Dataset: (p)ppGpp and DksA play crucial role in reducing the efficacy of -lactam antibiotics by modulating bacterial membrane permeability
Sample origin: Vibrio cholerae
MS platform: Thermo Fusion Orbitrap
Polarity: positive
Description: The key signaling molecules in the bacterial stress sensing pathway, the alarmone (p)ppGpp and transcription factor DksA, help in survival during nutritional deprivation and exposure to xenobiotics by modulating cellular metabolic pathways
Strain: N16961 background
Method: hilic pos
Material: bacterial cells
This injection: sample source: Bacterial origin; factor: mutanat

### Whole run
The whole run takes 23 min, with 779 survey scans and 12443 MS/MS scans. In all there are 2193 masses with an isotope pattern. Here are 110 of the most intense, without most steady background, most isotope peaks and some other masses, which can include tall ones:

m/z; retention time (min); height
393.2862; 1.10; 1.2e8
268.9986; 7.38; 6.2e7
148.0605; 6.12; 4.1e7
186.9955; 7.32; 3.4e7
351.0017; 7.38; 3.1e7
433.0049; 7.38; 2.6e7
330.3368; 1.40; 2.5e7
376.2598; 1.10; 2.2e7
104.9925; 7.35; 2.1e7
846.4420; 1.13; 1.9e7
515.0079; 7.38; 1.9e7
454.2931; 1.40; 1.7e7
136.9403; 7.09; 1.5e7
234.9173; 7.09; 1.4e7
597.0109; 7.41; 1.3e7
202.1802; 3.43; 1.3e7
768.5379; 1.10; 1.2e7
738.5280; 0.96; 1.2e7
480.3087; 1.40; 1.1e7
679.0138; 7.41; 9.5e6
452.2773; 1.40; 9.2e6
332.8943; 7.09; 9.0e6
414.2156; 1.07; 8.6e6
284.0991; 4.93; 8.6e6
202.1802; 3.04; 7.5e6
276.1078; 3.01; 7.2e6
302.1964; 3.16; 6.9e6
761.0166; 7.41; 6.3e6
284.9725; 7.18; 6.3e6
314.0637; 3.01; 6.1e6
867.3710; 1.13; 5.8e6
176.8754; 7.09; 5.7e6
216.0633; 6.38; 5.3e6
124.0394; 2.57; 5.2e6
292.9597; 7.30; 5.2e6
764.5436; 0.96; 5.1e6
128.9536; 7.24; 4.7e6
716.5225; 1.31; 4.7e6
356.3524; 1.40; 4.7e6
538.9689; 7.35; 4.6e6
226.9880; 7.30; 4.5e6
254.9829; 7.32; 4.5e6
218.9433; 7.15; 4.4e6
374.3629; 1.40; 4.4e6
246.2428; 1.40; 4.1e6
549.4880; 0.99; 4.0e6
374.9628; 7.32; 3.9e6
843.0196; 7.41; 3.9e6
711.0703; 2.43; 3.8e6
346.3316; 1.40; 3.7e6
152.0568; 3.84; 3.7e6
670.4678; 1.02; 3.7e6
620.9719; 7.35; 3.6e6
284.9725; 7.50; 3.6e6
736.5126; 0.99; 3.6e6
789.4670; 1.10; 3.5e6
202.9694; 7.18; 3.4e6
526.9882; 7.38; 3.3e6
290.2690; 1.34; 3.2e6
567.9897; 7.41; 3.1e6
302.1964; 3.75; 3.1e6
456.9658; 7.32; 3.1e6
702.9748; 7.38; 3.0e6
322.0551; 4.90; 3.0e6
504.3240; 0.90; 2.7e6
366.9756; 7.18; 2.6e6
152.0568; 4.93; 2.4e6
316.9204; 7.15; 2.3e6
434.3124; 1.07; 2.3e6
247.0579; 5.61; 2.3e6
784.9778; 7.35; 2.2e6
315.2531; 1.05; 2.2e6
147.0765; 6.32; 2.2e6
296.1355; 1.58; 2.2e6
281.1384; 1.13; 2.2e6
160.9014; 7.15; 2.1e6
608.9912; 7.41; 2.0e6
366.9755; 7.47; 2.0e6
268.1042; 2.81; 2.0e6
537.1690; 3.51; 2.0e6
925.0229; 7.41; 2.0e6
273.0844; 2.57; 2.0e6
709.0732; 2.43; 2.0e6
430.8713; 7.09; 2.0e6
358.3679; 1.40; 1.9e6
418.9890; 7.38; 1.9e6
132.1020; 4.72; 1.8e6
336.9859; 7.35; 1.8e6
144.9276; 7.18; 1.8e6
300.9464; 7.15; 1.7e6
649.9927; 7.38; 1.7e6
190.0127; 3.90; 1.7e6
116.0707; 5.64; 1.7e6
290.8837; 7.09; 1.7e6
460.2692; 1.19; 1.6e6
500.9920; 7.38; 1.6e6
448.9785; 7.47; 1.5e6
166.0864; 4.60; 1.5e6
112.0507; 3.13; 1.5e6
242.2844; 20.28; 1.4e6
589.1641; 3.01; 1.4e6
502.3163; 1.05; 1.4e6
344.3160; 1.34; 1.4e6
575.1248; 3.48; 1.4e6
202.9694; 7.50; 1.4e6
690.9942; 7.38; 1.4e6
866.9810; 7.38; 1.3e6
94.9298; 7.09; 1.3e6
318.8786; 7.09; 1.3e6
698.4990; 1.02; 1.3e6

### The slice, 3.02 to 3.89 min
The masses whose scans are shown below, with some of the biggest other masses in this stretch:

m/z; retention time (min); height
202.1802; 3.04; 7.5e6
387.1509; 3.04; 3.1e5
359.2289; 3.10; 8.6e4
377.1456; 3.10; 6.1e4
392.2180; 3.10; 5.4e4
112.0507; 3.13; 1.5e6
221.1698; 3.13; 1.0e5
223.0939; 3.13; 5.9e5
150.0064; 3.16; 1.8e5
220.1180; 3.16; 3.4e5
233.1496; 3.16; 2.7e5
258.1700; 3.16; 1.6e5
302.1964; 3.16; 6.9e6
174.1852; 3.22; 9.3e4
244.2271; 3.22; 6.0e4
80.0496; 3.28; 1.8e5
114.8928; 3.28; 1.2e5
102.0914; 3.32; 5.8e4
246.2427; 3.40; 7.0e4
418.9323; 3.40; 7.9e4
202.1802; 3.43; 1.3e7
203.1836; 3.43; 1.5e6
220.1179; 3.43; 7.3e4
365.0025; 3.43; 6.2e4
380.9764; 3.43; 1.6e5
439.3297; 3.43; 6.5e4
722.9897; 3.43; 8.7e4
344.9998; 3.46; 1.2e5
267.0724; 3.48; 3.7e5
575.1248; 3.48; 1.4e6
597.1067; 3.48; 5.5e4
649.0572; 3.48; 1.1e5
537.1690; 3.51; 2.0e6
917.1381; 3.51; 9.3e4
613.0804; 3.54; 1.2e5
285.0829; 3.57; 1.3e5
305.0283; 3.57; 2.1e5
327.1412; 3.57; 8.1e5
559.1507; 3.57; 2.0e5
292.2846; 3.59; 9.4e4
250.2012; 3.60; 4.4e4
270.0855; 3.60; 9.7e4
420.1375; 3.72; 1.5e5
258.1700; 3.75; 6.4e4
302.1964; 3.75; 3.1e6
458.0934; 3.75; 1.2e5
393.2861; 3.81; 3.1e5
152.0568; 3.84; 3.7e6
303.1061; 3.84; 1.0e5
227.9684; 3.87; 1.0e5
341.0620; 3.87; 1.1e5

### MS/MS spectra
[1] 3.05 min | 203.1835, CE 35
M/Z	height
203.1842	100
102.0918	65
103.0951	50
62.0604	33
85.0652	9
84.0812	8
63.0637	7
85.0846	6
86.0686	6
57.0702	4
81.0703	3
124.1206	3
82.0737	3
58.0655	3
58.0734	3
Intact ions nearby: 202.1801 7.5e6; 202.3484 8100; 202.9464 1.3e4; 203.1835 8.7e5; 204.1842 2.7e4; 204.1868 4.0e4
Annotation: Ion formula C11H24NO2+; adduct and structure open. (p = 0.98) Class: Piperidines. What was isolated is the M+1 isotope of that ion.

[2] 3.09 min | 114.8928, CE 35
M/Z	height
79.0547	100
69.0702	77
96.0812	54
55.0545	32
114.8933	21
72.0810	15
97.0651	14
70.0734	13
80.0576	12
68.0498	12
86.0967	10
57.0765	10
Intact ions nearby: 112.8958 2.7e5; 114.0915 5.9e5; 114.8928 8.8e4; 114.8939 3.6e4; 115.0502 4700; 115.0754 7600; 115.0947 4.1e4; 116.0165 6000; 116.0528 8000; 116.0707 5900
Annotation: No formula scored well. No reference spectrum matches. The spectrum may be mixed.

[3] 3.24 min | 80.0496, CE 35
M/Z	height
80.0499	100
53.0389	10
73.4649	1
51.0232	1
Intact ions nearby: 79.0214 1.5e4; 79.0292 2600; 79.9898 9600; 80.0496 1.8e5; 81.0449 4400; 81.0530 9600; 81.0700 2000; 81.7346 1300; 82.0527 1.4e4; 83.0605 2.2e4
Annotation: Ion formula C5H6N+; adduct and structure open. Possibly formed in the source. (p = 0.99).
Peak formulas, by exact mass:
  51.0232 = C4H3+ (CH3N lost)
  53.0389 = C4H5+ (HCN lost)
  80.0499 = precursor

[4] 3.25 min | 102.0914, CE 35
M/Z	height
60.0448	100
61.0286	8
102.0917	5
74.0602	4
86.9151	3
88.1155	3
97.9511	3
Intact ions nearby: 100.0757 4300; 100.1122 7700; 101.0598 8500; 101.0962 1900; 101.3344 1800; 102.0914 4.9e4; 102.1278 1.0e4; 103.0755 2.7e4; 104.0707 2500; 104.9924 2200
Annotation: Ion formula C5H12NO+; adduct and structure open. Possibly formed in the source. (p = 1.00).
Peak formulas, by exact mass:
  60.0448 = C2H6NO+ (C3H6 lost)
  102.0917 = precursor

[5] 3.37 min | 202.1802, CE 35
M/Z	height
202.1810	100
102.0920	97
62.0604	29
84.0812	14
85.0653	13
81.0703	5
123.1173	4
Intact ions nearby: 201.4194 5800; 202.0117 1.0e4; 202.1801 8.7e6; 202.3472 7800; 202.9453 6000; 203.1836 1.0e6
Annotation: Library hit: 4-Hydroxy-1-(2-hydroxyethyl)-2,2,6,6-tetramethylpiperidine; C11H23NO2; [M+H]+; C(O)CN1C(C)(C)CC(O)CC1(C)C.
Peak formulas, by exact mass:
  62.0604 = C2H8NO+
  81.0703 = C6H9+
  84.0812 = C5H10N+ tetrahydropyridinium (piperidine type)
  85.0653 = C5H9O+
  102.0920 = C5H12NO+
  123.1173 = C9H15+
  202.1810 = precursor

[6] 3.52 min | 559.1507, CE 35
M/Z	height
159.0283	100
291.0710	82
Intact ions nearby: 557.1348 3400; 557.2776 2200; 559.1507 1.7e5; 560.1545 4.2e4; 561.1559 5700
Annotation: Ion formula C20H24N8NaO10+; adduct and structure open. (p = 0.99). Class: Purine nucleosides.
Peak formulas, by exact mass:
  159.0283 = C5H4N4NaO+

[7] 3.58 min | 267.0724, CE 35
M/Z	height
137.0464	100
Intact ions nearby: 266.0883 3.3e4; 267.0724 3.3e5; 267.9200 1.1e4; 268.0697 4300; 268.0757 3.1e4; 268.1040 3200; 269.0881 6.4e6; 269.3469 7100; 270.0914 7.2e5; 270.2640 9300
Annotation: Ion C10H11N4O5+, likely [M+H]+ of C10H10N4O5; structure open. (p = 0.97).
Possible structures for C10H10N4O5 [M+H]+ (probability):
  O=CC(CO)OC(C=O)n1cnc2c(=O)[nH]cnc21 45%
  other 55%
Peak formulas, by exact mass:
  137.0464 = C5H5N4O+

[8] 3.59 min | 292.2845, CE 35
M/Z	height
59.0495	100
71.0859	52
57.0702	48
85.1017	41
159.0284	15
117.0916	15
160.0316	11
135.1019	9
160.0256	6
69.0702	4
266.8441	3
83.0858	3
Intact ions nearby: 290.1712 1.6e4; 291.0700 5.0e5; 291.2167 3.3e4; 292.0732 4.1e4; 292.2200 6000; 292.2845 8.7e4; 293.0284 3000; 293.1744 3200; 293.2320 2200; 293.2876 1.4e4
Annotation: Ion C16H38NO3+, likely [M+NH4]+ of C16H34O3; structure open. (p = 0.94).
Peak formulas, by exact mass:
  57.0702 = C4H9+
  59.0495 = C3H7O+
  71.0859 = C5H11+
  85.1017 = C6H13+
  117.0916 = C6H13O2+
  135.1019 = C6H15O3+

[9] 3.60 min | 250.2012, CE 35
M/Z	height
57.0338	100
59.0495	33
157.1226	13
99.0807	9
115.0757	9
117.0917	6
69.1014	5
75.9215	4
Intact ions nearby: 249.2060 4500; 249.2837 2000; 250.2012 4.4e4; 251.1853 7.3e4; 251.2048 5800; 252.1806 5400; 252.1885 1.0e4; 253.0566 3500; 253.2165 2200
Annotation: Ion formula probably C12H28NO4+. (p = 0.67).
Peak formulas, by exact mass:
  57.0338 = C3H5O+
  59.0495 = C3H7O+
  99.0807 = C6H11O+
  115.0757 = C6H11O2+
  117.0917 = C6H13O2+
  157.1226 = C9H17O2+

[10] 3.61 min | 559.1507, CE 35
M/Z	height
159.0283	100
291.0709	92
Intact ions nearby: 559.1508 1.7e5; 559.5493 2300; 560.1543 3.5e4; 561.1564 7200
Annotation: Ion formula C20H24N8NaO10+; adduct and structure open. This ion alone may not settle the call. (p = 0.96).
Peak formulas, by exact mass:
  159.0283 = C5H4N4NaO+

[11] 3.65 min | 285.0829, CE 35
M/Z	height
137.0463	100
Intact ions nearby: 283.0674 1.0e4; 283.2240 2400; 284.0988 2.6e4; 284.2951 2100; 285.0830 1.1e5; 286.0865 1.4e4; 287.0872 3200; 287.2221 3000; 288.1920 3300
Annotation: Ion C10H13N4O6+, likely [M+H]+ of C10H12N4O6; structure open. (p = 0.96).
Possible structures for C10H12N4O6 [M+H]+ (probability):
  O=c1[nH]cnc2c1ncn2C1(O)OC(CO)C(O)C1O 32%
  O=c1[nH]cnc2c1ncn2C1OC(C(O)O)C(O)C1O 9%
  other 59%
Peak formulas, by exact mass:
  137.0463 = C5H5N4O+

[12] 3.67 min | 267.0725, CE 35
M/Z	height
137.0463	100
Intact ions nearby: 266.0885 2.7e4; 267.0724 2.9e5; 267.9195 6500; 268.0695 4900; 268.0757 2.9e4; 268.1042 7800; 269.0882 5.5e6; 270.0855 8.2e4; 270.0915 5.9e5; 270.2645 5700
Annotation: Ion C10H11N4O5+, likely [M+H]+ of C10H10N4O5; structure open. (p = 0.97).
Possible structures for C10H10N4O5 [M+H]+ (probability):
  O=CC(CO)OC(C=O)n1cnc2c(=O)[nH]cnc21 45%
  other 55%
Peak formulas, by exact mass:
  137.0463 = C5H5N4O+

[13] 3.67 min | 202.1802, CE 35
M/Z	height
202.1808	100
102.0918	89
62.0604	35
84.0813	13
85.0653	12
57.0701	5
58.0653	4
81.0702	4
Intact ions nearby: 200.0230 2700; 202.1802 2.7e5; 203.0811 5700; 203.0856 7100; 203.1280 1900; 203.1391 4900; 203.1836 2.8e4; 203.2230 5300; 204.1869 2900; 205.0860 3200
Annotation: [M+H]+ of 4-Hydroxy-1-(2-hydroxyethyl)-2,2,6,6-tetramethylpiperidine (C11H23NO2); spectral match. CC1(C)CC(O)CC(C)(C)N1CCO.
Peak formulas, by exact mass:
  57.0701 = C4H9+
  58.0653 = C3H8N+
  62.0604 = C2H8NO+
  81.0702 = C6H9+
  84.0813 = C5H10N+ tetrahydropyridinium (piperidine type)
  85.0653 = C5H9O+
  102.0918 = C5H12NO+
  202.1808 = precursor

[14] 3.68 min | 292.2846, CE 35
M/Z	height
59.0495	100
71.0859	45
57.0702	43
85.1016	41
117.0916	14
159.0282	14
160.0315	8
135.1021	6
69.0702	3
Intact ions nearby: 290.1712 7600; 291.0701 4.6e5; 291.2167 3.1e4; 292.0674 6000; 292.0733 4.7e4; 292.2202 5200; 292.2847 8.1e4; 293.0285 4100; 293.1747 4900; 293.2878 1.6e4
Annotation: Ion C16H38NO3+, likely [M+NH4]+ of C16H34O3; structure open. (p = 0.94).
Peak formulas, by exact mass:
  57.0702 = C4H9+
  59.0495 = C3H7O+
  71.0859 = C5H11+
  85.1016 = C6H13+
  117.0916 = C6H13O2+
  135.1021 = C6H15O3+

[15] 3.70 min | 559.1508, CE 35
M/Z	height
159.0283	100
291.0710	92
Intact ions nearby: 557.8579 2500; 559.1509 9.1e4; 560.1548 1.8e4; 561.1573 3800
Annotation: Ion formula C20H24N8NaO10+; adduct and structure open. This ion alone may not settle the call. (p = 0.96).
Peak formulas, by exact mass:
  159.0283 = C5H4N4NaO+
  291.0710 = C10H12N4NaO5+

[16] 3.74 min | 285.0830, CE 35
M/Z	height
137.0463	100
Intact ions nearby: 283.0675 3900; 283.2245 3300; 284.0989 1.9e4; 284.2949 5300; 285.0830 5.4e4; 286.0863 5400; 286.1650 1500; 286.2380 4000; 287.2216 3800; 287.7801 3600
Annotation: Ion formula C10H13N4O6+; adduct and structure open. (p = 0.91).
Possible structures for C10H12N4O6 [M+H]+ (probability):
  O=c1[nH]cnc2c1cnn2C1OC(O)C(O)C(O)C1O 11%
  other 89%
Peak formulas, by exact mass:
  137.0463 = C5H5N4O+

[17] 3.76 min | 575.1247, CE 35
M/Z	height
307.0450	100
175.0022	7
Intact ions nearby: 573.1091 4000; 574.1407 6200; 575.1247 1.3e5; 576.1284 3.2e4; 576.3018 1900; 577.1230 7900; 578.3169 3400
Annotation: This mass peaks at the same time as that of scan 6, and the two masses fit one molecule, C20H24N8O10, as [M+Na]+ there and [M+K]+ here. The ion is then C20H24KN8O10+.
Peak formulas, by exact mass:
  175.0022 = C5H4KN4O+

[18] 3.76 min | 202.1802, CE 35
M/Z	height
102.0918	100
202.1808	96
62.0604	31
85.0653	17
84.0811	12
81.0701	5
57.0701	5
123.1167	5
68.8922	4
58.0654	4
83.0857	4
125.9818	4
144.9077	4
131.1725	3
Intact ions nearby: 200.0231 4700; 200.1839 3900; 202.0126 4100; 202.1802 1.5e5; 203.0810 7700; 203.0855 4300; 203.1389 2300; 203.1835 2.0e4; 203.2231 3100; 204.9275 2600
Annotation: Level 2: 4-Hydroxy-1-(2-hydroxyethyl)-2,2,6,6-tetramethylpiperidine | C11H23NO2 | [M+H]+ | CC1(C)CC(O)CC(C)(C)N1CCO.
Peak formulas, by exact mass:
  57.0701 = C4H9+
  58.0654 = C3H8N+
  62.0604 = C2H8NO+
  81.0701 = C6H9+
  83.0857 = C6H11+
  84.0811 = C5H10N+ tetrahydropyridinium (piperidine type)
  85.0653 = C5H9O+
  102.0918 = C5H12NO+
  123.1167 = C9H15+
  202.1808 = precursor

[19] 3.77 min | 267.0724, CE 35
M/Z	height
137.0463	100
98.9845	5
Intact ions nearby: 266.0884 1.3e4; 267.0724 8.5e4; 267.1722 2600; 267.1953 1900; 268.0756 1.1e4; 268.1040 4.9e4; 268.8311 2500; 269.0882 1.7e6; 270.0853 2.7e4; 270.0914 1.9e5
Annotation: Ion formula C10H11N4O5+; adduct and structure open. (p = 0.91).
Peak formulas, by exact mass:
  137.0463 = C5H5N4O+

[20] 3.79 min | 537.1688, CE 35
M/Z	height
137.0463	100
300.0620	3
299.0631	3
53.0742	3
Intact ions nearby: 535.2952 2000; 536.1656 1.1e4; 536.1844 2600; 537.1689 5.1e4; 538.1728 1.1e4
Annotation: This mass peaks at the same time as that of scan 6, and the two masses fit one molecule, C20H24N8O10, as [M+Na]+ there and [M+H]+ here. So this ion is probably C20H25N8O10+.
Peak formulas, by exact mass:
  137.0463 = C5H5N4O+

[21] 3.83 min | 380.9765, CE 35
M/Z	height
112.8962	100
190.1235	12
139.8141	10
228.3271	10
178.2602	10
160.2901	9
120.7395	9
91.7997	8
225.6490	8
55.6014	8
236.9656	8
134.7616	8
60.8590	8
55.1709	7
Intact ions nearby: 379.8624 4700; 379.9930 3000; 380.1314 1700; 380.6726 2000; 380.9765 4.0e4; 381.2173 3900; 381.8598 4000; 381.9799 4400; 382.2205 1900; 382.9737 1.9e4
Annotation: Reads as inorganic or metal-containing ion. This scan alone may not settle the call. (p = 0.78)

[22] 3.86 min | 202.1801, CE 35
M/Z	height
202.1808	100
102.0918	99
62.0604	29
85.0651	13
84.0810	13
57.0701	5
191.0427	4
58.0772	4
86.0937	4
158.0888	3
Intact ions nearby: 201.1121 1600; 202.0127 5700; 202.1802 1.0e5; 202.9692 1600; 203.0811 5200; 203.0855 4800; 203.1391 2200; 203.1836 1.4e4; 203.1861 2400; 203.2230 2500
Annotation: Putatively 4-Hydroxy-1-(2-hydroxyethyl)-2,2,6,6-tetramethylpiperidine (C11H23NO2, [M+H]+): CC1(C)CC(O)CC(C)(C)N1CCO No standard was run, so an isomer is possible.
Peak formulas, by exact mass:
  57.0701 = C4H9+
  62.0604 = C2H8NO+
  84.0810 = C5H10N+ tetrahydropyridinium (piperidine type)
  85.0651 = C5H9O+
  102.0918 = C5H12NO+
  202.1808 = precursor

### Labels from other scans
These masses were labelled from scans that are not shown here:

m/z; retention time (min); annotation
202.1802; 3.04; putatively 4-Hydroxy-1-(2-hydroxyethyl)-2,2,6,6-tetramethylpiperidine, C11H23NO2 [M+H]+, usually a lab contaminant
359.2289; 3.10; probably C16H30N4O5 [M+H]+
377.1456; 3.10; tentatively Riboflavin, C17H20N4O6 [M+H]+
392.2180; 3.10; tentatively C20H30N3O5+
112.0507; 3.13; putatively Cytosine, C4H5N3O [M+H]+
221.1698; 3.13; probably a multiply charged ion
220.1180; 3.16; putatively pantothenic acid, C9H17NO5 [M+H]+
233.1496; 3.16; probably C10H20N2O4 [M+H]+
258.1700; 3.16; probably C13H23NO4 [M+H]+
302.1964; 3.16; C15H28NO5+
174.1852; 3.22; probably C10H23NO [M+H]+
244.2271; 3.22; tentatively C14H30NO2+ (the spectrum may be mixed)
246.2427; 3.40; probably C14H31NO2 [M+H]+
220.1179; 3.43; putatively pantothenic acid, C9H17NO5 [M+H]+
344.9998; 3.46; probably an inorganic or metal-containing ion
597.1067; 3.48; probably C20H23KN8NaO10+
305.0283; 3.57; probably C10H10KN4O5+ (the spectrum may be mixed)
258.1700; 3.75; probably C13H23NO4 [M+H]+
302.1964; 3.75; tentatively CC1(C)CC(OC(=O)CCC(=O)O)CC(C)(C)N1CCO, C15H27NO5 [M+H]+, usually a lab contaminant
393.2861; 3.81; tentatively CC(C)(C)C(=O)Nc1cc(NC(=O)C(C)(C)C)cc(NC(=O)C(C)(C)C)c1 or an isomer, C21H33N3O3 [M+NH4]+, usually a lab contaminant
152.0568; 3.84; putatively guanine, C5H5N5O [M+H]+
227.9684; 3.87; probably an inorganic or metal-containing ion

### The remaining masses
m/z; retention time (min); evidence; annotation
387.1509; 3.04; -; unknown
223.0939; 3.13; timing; probably [2M+H]+ of the molecule that gives 112.0507 (putatively Cytosine)
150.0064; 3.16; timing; probably [M+K]+ of the molecule that gives 112.0507 (putatively Cytosine)
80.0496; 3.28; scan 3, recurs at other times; C5H6N+ (perhaps background, or a peak's tail)
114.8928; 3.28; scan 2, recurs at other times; unknown (perhaps background, or a peak's tail)
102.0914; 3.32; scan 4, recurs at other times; C5H12NO+ (perhaps background, or a peak's tail)
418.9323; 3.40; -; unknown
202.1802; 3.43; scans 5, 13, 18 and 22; putatively 4-Hydroxy-1-(2-hydroxyethyl)-2,2,6,6-tetramethylpiperidine, C11H23NO2 [M+H]+, usually a lab contaminant
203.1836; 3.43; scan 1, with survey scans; probably an isotope peak of 202.1802
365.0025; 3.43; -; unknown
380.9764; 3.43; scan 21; probably an inorganic or metal-containing ion
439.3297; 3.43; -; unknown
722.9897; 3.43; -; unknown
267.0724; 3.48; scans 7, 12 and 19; probably C10H10N4O5 [M+H]+
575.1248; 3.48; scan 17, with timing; probably [M+K]+ of the molecule that gives 537.1690 (C20H24N8O10)
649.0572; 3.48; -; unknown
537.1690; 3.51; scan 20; C20H25N8O10+, which with 559.1507 and 575.1248 fits [M+H]+ of C20H24N8O10
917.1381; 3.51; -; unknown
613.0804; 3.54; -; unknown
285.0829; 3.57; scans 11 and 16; probably C10H12N4O6 [M+H]+
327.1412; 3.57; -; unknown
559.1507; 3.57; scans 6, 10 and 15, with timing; probably [M+Na]+ of the molecule that gives 537.1690 (C20H24N8O10)
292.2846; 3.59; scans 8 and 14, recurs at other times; probably C16H34O3 [M+NH4]+ (perhaps background, or a peak's tail)
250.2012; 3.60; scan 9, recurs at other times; tentatively C12H28NO4+ (perhaps background, or a peak's tail)
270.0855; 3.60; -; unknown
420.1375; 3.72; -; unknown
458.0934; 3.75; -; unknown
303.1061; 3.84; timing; probably [2M+H]+ of the molecule that gives 152.0568 (putatively guanine)
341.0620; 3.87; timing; probably [2M+K]+ of the molecule that gives 152.0568 (putatively guanine)

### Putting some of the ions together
- At 3.13 min, 3 masses probably come from one molecule, putatively Cytosine (C4H5N3O): 112.0507 [M+H]+, 150.0064 [M+K]+ and 223.0939 [2M+H]+.
- At 3.51 min, 3 masses probably come from one molecule, C20H24N8O10: 537.1690 [M+H]+, 559.1507 [M+Na]+ and 575.1248 [M+K]+.
- At 3.84 min, 3 masses probably come from one molecule, putatively guanine (C5H5N5O): 152.0568 [M+H]+, 303.1061 [2M+H]+ and 341.0620 [2M+K]+.